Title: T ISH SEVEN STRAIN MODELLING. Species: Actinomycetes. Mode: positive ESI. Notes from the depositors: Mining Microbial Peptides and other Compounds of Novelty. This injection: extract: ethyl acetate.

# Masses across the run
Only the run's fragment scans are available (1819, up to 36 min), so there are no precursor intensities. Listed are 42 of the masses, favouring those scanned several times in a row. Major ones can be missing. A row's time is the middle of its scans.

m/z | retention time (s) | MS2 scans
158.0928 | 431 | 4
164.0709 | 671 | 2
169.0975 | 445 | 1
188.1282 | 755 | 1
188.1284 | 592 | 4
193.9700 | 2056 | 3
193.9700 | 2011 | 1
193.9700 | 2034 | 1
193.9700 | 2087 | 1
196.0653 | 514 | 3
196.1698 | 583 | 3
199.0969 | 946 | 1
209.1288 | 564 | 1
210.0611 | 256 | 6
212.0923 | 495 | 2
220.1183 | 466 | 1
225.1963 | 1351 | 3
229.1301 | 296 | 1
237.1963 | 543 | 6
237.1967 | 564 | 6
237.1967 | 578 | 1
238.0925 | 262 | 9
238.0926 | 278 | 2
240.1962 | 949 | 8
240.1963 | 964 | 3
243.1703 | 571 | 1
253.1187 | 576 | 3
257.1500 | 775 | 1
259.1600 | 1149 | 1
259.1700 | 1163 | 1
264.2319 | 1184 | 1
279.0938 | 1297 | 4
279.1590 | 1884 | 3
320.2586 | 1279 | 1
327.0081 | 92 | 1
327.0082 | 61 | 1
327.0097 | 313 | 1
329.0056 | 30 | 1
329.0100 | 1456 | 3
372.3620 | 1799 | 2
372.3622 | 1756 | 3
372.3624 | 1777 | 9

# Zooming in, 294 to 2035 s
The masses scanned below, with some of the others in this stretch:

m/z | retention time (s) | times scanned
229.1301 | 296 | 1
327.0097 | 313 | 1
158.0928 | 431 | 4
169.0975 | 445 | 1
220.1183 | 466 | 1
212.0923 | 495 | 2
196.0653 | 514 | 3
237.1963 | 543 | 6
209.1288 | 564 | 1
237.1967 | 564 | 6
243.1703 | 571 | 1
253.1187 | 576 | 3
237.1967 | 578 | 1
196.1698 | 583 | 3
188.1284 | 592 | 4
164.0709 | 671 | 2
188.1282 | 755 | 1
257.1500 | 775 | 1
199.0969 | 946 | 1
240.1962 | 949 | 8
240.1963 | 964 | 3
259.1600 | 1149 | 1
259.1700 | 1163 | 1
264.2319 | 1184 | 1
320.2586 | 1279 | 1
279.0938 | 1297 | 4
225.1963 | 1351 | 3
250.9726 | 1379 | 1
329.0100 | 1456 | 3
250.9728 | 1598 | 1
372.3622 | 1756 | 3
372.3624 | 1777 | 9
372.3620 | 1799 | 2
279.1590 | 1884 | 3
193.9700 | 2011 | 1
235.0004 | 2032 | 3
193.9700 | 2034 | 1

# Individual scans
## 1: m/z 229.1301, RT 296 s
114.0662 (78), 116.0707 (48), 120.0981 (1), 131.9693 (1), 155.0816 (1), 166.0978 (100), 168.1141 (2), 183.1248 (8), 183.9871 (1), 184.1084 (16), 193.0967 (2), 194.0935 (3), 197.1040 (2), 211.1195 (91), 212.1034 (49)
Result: Ion C9H17N4O3+, likely [M+H]+ of C9H16N4O3; structure open. Class: Carboxylic acids and derivatives.
Peak formulas, by exact mass: 114.0662 = C4H8N3O+; 116.0707 = C5H10NO2+; 166.0978 = C8H12N3O+ (loss of CH5NO2); 183.1248 = C8H15N4O+ (loss of CH2O2); 184.1084 = C8H14N3O2+ (loss of CH3NO); 211.1195 = C9H15N4O2+ (loss of H2O); 212.1034 = C9H14N3O3+ (loss of NH3)

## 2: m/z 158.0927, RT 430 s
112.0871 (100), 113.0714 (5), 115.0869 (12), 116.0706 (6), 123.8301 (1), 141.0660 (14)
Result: Ion C6H12N3O2+, likely [M+H]+ of C6H11N3O2; structure open. Class: Carboxylic acids and derivatives.
Peak formulas, by exact mass: 112.0871 = C5H10N3+ (loss of CH2O2); 113.0714 = C5H9N2O+ (loss of CH3NO); 115.0869 = C5H11N2O+ (loss of HNCO); 116.0706 = C5H10NO2+ (loss of CH2N2); 141.0660 = C6H9N2O2+ (loss of NH3)
Structure candidates for C6H11N3O2 [M+H]+, most likely first: 0.39 2-amino-5-(cyanoamino)pentanoic acid, N#CNCCCC(N)C(=O)O; 0.10 NC1=NCCCC(C(=O)O)N1; 0.51 none of these

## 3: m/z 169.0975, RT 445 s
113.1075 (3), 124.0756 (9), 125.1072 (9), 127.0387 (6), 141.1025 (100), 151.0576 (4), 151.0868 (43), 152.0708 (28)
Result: Tentatively Cyclo(-Ala-Pro), CC1N=C(O)C2CCCN2C1=O (C8H12N2O2, [M+H]+). Class: Carboxylic acids and derivatives.
Peak formulas, by exact mass: 124.0756 = C7H10NO+ (loss of CH3NO); 125.1072 = C7H13N2+ (loss of CO2); 141.1025 = C7H13N2O+ (loss of CO); 151.0868 = C8H11N2O+ (loss of H2O); 152.0708 = C8H10NO2+ (loss of NH3)
Structure candidates for C8H12N2O2 [M+H]+, most likely first: 0.57 Cyclo(-Ala-Pro), CC1N=C(O)C2CCCN2C1=O; 0.43 none of these

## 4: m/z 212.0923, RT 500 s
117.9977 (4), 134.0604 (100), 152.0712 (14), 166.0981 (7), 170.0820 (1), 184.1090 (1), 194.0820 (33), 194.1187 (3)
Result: Ion C10H14NO4+, likely [M+H]+ of C10H13NO4; structure open.
Peak formulas, by exact mass: 134.0604 = C8H8NO+ (loss of C2H6O3); 152.0712 = C8H10NO2+ (loss of C2H4O2); 194.0820 = C10H12NO3+ (loss of H2O)
Structure candidates for C10H13NO4 [M+H]+, most likely first: 0.08 CC(=O)OCc1cnc(C)c(O)c1CO (in silico); 0.06 3-[5-(2-carboxyethyl)-1H-pyrrol-2-yl]propanoic acid, O=C(O)CCc1ccc(CCC(=O)O)[nH]1; 0.04 CC(=O)OCc1c(CO)cnc(C)c1O; 0.04 3-[4-(2-carboxyethyl)-1H-pyrrol-3-yl]propanoic acid, O=C(O)CCc1c[nH]cc1CCC(=O)O; 0.78 none of these

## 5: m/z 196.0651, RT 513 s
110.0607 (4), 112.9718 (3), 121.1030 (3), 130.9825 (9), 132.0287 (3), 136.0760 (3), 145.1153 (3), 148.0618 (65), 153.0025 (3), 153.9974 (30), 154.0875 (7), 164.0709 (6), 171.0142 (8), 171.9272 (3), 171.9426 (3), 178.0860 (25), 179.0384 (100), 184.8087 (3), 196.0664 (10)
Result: Ion C7H10N5S+, likely [M+H]+ of C7H9N5S; structure open.
Peak formulas, by exact mass: 148.0618 = C6H6N5+ (loss of CH4S); 179.0384 = C7H7N4S+ (loss of NH3); 196.0664 = precursor

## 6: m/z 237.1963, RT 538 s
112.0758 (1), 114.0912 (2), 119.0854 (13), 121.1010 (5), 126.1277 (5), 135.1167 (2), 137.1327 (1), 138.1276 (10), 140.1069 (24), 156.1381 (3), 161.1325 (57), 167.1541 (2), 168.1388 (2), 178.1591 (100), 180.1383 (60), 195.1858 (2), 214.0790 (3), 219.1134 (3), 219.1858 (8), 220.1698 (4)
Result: Best ion formula, uncertain: C14H25N2O+.
Peak formulas, by exact mass: 119.0854 = C9H11+; 121.1010 = C9H13+; 126.1277 = C8H16N+; 138.1276 = C9H16N+ (loss of C5H9NO); 161.1325 = C12H17+ (loss of C2H8N2O); 178.1591 = C12H20N+ (loss of C2H5NO); 180.1383 = C11H18NO+ (loss of C3H7N); 219.1858 = C14H23N2+ (loss of H2O); 220.1698 = C14H22NO+ (loss of NH3)

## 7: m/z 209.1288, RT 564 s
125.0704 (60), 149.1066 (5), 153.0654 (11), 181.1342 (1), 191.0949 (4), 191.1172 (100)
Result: Composition C11H17N2O2+; not identified further.
Peak formulas, by exact mass: 125.0704 = C6H9N2O+ (loss of C5H8O); 149.1066 = C9H13N2+ (loss of C2H4O2); 153.0654 = C7H9N2O2+ (loss of C4H8); 191.1172 = C11H15N2O+ (loss of H2O)

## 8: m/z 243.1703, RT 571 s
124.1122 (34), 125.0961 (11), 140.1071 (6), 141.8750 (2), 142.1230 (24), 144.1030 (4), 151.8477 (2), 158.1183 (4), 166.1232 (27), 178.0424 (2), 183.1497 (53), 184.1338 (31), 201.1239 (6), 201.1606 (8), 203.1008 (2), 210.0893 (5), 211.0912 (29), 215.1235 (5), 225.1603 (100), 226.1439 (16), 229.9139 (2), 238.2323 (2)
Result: Ion C12H23N2O3+, likely [M+H]+ of C12H22N2O3; structure open. Class: Carboxylic acids and derivatives.
Peak formulas, by exact mass: 124.1122 = C8H14N+; 125.0961 = C8H13O+; 142.1230 = C8H16NO+; 158.1183 = C8H16NO2+ (loss of C4H7NO); 166.1232 = C10H16NO+ (loss of C2H7NO2); 183.1497 = C10H19N2O+ (loss of C2H4O2); 184.1338 = C10H18NO2+ (loss of C2H5NO); 201.1239 = C9H17N2O3+ (loss of C3H6); 201.1606 = C10H21N2O2+ (loss of C2H2O); 225.1603 = C12H21N2O2+ (loss of H2O); 226.1439 = C12H20NO3+ (loss of NH3)

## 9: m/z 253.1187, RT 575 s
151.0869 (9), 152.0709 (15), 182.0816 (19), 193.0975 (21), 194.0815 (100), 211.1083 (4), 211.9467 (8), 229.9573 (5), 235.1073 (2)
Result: Ion C12H17N2O4+, likely [M+H]+ of C12H16N2O4; structure open. Class: Pyridines and derivatives.
Peak formulas, by exact mass: 151.0869 = C8H11N2O+; 152.0709 = C8H10NO2+; 182.0816 = C9H12NO3+ (loss of C3H5NO); 193.0975 = C10H13N2O2+ (loss of C2H4O2); 194.0815 = C10H12NO3+ (loss of C2H5NO)
Structure candidates for C12H16N2O4 [M+H]+, most likely first: 0.20 CC(=O)NCc1c(COC(C)=O)cnc(C)c1O (in silico); 0.03 CC(=O)NCc1c(CO)cnc(C)c1OC(C)=O; 0.77 none of these

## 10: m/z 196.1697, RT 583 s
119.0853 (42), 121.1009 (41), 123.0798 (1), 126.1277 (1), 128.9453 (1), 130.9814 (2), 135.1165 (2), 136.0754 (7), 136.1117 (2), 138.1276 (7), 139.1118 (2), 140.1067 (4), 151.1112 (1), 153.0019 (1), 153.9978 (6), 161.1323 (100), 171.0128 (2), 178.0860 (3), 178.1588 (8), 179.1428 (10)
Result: Composition C12H22NO+; not identified further.
Peak formulas, by exact mass: 119.0853 = C9H11+; 121.1009 = C9H13+ (loss of C3H9NO); 138.1276 = C9H16N+ (loss of C3H6O); 161.1323 = C12H17+ (loss of H2O + NH3); 178.1588 = C12H20N+ (loss of H2O); 179.1428 = C12H19O+ (loss of NH3)

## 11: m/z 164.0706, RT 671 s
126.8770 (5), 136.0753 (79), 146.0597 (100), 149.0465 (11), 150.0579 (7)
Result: Ion C9H10NO2+, likely [M+H]+ of C9H9NO2; structure open.
Peak formulas, by exact mass: 136.0753 = C8H10NO+ (loss of CO); 146.0597 = C9H8NO+ (loss of H2O)
Structure candidates for C9H9NO2 [M+H]+, most likely first: 0.25 3-methyl-3,7-dihydro-1H-indole-2,6-dione, CC1C(=O)NC2=C1C=CC(=O)C2; 0.08 O=CNC=Cc1ccc(O)cc1; 0.08 1,6,7,8-tetrahydroquinoline-2,5-dione, O=C1CCCc2[nH]c(=O)ccc21; 0.59 none of these

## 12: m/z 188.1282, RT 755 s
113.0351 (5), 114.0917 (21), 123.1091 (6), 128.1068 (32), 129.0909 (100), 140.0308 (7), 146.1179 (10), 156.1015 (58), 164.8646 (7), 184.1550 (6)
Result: Best ion formula, uncertain: C9H18NO3+.
Peak formulas, by exact mass: 114.0917 = C6H12NO+ (loss of C3H6O2); 128.1068 = C7H14NO+ (loss of C2H4O2); 129.0909 = C7H13O2+ (loss of C2H5NO); 146.1179 = C7H16NO2+ (loss of C2H2O); 156.1015 = C8H14NO2+ (loss of CH4O)

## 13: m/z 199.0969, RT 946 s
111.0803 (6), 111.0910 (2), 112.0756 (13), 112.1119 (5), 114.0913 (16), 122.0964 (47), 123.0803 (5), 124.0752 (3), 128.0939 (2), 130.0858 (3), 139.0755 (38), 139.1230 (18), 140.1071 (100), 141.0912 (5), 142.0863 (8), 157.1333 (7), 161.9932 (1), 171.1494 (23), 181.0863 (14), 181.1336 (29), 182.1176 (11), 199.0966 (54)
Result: Best ion formula, uncertain: C10H15O4+. Much of the strong signal is not assigned to this ion.

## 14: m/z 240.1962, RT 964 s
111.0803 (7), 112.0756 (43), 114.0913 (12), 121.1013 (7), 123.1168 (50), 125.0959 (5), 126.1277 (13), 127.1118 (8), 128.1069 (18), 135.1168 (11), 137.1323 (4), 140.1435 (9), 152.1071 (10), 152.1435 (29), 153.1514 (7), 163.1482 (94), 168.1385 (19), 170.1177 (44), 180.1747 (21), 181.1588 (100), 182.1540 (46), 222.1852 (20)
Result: Composition C14H26NO2+; not identified further.
Peak formulas, by exact mass: 111.0803 = C7H11O+; 112.0756 = C6H10NO+; 114.0913 = C6H12NO+; 121.1013 = C9H13+; 123.1168 = C9H15+; 125.0959 = C8H13O+; 126.1277 = C8H16N+; 127.1118 = C8H15O+; 128.1069 = C7H14NO+; 135.1168 = C10H15+; 140.1435 = C9H18N+; 152.1071 = C9H14NO+ (loss of C5H12O); 152.1435 = C10H18N+ (loss of C4H8O2); 163.1482 = C12H19+ (loss of C2H7NO2); 168.1385 = C10H18NO+ (loss of C4H8O); 170.1177 = C9H16NO2+ (loss of C5H10); 180.1747 = C12H22N+ (loss of C2H4O2); 181.1588 = C12H21O+ (loss of C2H5NO); 182.1540 = C11H20NO+ (loss of C3H6O); 222.1852 = C14H24NO+ (loss of H2O)

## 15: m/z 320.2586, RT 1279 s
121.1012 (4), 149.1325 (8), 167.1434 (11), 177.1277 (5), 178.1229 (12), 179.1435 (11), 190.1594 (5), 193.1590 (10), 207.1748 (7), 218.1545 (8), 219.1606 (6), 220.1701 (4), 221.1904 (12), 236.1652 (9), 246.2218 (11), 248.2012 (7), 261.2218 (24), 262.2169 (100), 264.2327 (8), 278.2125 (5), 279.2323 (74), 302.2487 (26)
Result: Composition C20H34NO2+; not identified further.
Peak formulas, by exact mass: 149.1325 = C11H17+; 167.1434 = C11H19O+; 177.1277 = C12H17O+; 178.1229 = C11H16NO+; 179.1435 = C12H19O+; 190.1594 = C13H20N+; 193.1590 = C13H21O+; 207.1748 = C14H23O+; 218.1545 = C14H20NO+; 220.1701 = C14H22NO+; 221.1904 = C15H25O+ (loss of C5H9NO); 236.1652 = C14H22NO2+ (loss of C6H12); 246.2218 = C17H28N+ (loss of C3H6O2); 248.2012 = C16H26NO+ (loss of C4H8O); 261.2218 = C18H29O+ (loss of C2H5NO); 262.2169 = C17H28NO+ (loss of C3H6O); 264.2327 = C17H30NO+ (loss of C3H4O); 278.2125 = C17H28NO2+ (loss of C3H6); 279.2323 = C18H31O2+ (loss of C2H3N); 302.2487 = C20H32NO+ (loss of H2O)

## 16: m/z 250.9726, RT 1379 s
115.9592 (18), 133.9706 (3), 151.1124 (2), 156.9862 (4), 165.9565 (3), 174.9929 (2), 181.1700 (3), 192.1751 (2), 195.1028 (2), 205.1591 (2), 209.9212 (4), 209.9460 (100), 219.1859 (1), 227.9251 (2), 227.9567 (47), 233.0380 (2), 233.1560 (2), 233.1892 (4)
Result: Likely inorganic or metal-containing ion.

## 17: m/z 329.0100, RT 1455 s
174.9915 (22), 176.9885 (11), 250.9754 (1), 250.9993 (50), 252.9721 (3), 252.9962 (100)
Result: Ranked ion formulas (unconfirmed): C16H7ClFN2O3+ 0.59. The first would be C16H6ClFN2O3 as [M+H]+. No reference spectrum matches.

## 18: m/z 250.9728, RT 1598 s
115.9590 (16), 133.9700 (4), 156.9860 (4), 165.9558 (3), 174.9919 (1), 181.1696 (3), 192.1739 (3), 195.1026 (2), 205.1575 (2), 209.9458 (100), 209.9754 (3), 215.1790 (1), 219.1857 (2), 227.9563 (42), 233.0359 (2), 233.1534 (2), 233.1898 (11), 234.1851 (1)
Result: Likely inorganic or metal-containing ion.

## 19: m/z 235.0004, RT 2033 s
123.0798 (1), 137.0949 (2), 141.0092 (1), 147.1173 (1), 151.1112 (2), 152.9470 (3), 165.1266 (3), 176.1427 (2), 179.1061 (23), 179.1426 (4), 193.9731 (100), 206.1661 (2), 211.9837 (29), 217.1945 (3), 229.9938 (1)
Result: Ranked ion formulas (unconfirmed): C10H7N2OS2+ 0.09. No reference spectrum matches.

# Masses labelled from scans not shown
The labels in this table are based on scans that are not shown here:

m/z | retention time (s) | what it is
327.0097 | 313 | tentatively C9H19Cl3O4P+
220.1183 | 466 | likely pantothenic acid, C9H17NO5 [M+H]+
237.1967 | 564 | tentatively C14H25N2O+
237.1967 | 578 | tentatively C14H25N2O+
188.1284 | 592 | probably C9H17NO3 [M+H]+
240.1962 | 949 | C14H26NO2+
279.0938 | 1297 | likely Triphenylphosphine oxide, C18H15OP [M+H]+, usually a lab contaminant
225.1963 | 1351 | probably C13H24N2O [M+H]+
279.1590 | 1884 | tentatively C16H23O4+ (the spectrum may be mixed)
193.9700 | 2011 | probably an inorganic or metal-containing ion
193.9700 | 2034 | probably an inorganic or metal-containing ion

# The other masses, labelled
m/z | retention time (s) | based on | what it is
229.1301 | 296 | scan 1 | probably C9H16N4O3 [M+H]+
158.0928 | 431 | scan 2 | probably C6H11N3O2 [M+H]+
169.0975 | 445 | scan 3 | tentatively Cyclo(-Ala-Pro), C8H12N2O2 [M+H]+
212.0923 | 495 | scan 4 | probably C10H13NO4 [M+H]+
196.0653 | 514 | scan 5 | probably C7H9N5S [M+H]+
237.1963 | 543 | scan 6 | tentatively C14H25N2O+
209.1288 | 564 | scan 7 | C11H17N2O2+
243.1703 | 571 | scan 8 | probably C12H22N2O3 [M+H]+
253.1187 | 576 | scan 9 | probably C12H16N2O4 [M+H]+
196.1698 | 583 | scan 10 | C12H22NO+
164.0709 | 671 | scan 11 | probably C9H9NO2 [M+H]+
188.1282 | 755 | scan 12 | tentatively C9H18NO3+
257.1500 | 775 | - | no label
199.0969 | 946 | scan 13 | tentatively C10H15O4+ (the spectrum may be mixed)
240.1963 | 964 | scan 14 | C14H26NO2+
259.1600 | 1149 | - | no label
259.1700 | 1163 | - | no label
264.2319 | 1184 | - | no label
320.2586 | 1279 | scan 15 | C20H34NO2+
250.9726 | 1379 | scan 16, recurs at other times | probably an inorganic or metal-containing ion (perhaps background, or a peak's tail)
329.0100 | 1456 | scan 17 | no label
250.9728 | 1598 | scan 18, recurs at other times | probably an inorganic or metal-containing ion (perhaps background, or a peak's tail)
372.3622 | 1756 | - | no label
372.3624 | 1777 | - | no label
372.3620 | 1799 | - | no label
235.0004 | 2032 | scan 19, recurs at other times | no label (perhaps background, or a peak's tail)